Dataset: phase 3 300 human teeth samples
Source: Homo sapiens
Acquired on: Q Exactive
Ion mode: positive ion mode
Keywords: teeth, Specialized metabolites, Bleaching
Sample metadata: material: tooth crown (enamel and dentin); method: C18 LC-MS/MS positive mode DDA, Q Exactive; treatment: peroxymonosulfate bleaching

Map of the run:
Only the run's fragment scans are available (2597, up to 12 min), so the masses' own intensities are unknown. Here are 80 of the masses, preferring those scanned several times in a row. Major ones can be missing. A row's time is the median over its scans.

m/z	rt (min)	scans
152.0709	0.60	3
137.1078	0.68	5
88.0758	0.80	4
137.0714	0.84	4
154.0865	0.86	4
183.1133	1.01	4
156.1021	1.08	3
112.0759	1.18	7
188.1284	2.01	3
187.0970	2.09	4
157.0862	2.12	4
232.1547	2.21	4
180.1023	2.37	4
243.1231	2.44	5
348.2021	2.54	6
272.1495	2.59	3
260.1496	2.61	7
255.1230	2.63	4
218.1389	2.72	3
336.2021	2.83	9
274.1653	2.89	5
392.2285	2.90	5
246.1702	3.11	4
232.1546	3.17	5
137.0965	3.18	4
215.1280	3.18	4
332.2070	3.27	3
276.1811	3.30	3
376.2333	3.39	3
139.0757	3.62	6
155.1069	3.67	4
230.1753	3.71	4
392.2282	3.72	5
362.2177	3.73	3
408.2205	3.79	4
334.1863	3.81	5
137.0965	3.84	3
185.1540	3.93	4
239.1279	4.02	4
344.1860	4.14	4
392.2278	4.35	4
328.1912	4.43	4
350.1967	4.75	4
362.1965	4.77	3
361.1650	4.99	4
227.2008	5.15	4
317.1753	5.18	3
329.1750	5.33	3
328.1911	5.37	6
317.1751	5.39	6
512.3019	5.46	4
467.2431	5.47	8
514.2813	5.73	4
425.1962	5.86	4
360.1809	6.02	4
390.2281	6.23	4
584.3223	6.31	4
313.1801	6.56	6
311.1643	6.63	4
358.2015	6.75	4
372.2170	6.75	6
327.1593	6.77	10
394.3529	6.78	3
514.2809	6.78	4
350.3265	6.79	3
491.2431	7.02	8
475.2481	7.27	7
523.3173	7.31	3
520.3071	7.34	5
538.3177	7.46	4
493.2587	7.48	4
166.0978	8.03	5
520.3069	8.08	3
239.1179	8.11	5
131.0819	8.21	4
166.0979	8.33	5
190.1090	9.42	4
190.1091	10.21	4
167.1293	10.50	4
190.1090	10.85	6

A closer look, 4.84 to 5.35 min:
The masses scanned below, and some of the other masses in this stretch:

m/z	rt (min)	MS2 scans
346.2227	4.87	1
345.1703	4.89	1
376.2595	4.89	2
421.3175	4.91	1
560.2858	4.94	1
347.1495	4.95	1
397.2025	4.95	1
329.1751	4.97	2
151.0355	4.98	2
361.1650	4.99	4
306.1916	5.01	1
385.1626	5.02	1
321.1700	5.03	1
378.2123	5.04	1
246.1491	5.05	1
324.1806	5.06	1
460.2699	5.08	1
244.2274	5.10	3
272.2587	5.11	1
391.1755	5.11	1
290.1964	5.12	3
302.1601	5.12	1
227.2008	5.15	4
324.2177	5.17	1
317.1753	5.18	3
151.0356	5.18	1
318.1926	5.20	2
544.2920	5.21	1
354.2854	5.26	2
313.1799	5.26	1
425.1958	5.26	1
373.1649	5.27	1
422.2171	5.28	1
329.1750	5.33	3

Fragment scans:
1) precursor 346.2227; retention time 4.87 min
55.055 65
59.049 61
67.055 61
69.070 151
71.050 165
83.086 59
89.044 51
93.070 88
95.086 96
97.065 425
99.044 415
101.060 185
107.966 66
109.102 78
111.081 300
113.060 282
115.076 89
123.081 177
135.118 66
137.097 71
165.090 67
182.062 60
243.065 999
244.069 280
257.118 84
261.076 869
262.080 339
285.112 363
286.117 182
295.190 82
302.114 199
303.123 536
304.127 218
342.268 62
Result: The ion is C17H32NO6+. This scan alone may not settle the call. Much of the strong signal is not assigned to this ion.

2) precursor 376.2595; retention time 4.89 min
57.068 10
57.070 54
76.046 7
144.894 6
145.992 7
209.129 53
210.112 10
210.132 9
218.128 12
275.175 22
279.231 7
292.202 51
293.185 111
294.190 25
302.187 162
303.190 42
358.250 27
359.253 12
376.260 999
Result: Fragments: 302.187 C17H24N3O2+, 57.070 C4H9+. [M+H]+ of C21H33N3O3, probably CC(C)(C)C(=O)Nc1cc(NC(=O)C(C)(C)C)cc(NC(=O)C(C)(C)C)c1.
Ranked candidates for C21H33N3O3 [M+H]+:
  CC(C)(C)C(=O)Nc1cc(NC(=O)C(C)(C)C)cc(NC(=O)C(C)(C)C)c1 (0.75)
  other (0.25)

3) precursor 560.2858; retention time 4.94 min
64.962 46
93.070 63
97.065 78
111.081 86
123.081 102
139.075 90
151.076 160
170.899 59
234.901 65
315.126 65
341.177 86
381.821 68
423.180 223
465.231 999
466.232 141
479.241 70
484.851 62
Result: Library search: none. No confident formula. By mass alone: 151.076 C9H11O2+, 111.081 C7H11O+, 97.065 C6H9O+, 93.070 C7H9+.

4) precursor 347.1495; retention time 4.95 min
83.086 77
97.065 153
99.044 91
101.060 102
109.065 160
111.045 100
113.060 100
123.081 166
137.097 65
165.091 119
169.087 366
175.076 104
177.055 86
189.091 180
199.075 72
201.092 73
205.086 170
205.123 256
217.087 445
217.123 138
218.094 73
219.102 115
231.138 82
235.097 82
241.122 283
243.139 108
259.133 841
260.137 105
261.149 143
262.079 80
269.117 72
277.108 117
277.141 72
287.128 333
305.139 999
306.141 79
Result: Tentatively C=C(C)C1(O)OC2CC3(C)OC(=CC3=O)C(C)=CC3OC(=O)C1(C)C32 or a related isomer (C19H22O6, [M+H]+).
Ranked candidates for C19H22O6 [M+H]+:
  C=C(C)C1(O)OC2CC3(C)OC(=CC3=O)C(C)=CC3OC(=O)C1(C)C32 (0.10)
  other (0.90)

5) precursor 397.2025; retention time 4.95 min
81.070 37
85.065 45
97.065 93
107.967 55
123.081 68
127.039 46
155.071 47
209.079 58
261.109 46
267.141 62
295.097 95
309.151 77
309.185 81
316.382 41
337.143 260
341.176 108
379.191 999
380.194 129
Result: C24H29O5+; most likely C24H28O5 as [M+H]+. No structure assigned.

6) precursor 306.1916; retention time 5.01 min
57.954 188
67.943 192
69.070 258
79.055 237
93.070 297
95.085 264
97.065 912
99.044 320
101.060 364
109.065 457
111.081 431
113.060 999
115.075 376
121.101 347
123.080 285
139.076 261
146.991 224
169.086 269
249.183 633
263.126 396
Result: C14H28NO6+; most likely C14H24O6 as [M+NH4]+. No structure assigned. This scan alone may not settle the call.

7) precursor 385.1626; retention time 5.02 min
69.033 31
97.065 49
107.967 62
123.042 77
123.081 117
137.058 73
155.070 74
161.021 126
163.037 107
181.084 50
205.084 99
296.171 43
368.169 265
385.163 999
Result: The ion is C20H26NaO6+. This scan alone may not settle the call.

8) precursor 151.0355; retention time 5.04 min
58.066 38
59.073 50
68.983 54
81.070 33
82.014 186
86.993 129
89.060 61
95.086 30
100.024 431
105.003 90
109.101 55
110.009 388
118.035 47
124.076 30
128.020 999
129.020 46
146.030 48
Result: Reads as magnesium adduct ion (MgC5H7N2O2+).

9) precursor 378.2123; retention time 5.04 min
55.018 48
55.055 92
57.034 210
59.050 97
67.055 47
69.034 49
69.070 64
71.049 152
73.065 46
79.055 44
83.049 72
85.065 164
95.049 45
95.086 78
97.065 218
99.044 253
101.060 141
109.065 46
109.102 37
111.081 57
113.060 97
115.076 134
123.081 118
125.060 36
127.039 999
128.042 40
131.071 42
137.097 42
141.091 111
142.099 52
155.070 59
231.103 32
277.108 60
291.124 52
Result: Peaks explained: 127.039 C6H7O3+, 99.044 C5H7O2+, 97.065 C6H9O+, 57.034 C3H5O+. C17H32NO8+; most likely C17H28O8 as [M+NH4]+. No structure assigned.

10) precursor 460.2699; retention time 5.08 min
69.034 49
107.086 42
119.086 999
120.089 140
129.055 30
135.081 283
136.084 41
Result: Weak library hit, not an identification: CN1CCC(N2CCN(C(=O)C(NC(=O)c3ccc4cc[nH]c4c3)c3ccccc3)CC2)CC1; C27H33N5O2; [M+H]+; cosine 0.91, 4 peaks. No confident formula. By mass alone: 135.081 C9H11O+, 119.086 C9H11+.

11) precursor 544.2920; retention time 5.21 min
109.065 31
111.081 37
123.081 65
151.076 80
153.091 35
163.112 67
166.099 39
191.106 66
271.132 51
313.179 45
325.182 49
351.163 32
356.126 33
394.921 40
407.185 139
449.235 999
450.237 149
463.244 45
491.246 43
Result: The ion is C30H42NO8+. This scan alone may not settle the call.

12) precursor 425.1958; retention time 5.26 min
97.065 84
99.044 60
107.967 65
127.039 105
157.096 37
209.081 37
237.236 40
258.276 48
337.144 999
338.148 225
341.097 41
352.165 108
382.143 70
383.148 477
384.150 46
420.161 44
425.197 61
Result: Fragments: 383.148 C22H23O6+, 337.144 C21H21O4+, 127.039 C6H7O3+. Ion formula probably C25H29O6+.

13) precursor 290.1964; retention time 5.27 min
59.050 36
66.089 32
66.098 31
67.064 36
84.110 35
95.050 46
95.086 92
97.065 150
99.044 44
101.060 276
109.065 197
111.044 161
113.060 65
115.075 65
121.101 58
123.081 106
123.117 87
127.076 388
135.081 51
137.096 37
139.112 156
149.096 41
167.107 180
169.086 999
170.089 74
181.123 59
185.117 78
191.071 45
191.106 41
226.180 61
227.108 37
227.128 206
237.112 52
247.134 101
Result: Assigned ions: 227.128 C12H19O4+, 139.112 C9H15O+, 127.076 C7H11O2+, 111.044 C6H7O2+, 109.065 C7H9O+, 101.060 C5H9O2+. C14H28NO5+; most likely C14H24O5 as [M+NH4]+. No structure assigned.

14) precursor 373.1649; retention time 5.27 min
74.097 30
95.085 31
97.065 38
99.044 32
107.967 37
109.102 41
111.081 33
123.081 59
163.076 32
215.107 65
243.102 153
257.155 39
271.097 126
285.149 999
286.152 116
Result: Peaks explained: 285.149 C18H21O3+, 271.097 C16H15O4+, 243.102 C15H15O3+. Ion formula probably C21H25O6+.

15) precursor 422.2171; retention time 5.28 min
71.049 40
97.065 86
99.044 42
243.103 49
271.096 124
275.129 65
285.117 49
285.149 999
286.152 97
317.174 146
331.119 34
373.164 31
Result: Assigned ions: 285.149 C18H21O3+, 275.129 C16H19O4+, 243.103 C15H15O3+, 97.065 C6H9O+. Ion formula probably C22H32NO7+.

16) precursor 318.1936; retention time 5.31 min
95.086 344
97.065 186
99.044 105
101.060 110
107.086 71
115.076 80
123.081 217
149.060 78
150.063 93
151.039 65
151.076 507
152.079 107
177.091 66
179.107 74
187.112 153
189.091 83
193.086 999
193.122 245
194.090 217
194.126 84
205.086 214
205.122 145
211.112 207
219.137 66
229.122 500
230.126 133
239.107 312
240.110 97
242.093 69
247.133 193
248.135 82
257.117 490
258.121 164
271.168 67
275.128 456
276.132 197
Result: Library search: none. No confident formula. By mass alone: 115.076 C6H11O2+, 101.060 C5H9O2+, 99.044 C5H7O2+, 97.065 C6H9O+, 95.086 C7H11+.

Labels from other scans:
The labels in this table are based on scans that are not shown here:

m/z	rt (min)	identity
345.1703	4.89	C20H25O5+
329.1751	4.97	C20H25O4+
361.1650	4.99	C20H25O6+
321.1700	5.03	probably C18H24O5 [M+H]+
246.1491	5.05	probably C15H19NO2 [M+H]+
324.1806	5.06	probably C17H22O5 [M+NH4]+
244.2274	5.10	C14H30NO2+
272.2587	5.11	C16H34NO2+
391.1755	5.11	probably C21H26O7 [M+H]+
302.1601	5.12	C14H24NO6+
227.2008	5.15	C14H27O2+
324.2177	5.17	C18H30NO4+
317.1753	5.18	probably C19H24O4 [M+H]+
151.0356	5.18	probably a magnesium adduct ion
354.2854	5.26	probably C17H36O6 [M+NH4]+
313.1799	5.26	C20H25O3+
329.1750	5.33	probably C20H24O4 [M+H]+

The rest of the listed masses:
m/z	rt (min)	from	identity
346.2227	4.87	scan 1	probably C17H32NO6+ (the spectrum may be mixed)
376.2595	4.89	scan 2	likely CC(C)(C)C(=O)Nc1cc(NC(=O)C(C)(C)C)cc(NC(=O)C(C)(C)C)c1, C21H33N3O3 [M+H]+, usually a lab contaminant
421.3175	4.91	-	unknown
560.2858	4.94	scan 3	unknown
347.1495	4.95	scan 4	tentatively C=C(C)C1(O)OC2CC3(C)OC(=CC3=O)C(C)=CC3OC(=O)C1(C)C32 or an isomer, C19H22O6 [M+H]+
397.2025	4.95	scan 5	probably C24H28O5 [M+H]+
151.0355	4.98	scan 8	probably a magnesium adduct ion
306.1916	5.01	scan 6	probably C14H24O6 [M+NH4]+
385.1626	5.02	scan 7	probably C20H26NaO6+
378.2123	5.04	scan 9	probably C17H28O8 [M+NH4]+
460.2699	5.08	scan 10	unknown
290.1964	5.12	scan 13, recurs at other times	probably C14H24O5 [M+NH4]+ (perhaps background, or a peak's tail)
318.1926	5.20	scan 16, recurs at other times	unknown (perhaps background, or a peak's tail)
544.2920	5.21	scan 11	probably C30H42NO8+
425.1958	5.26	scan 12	tentatively C25H29O6+
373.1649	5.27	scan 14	tentatively C21H25O6+
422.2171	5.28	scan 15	tentatively C22H32NO7+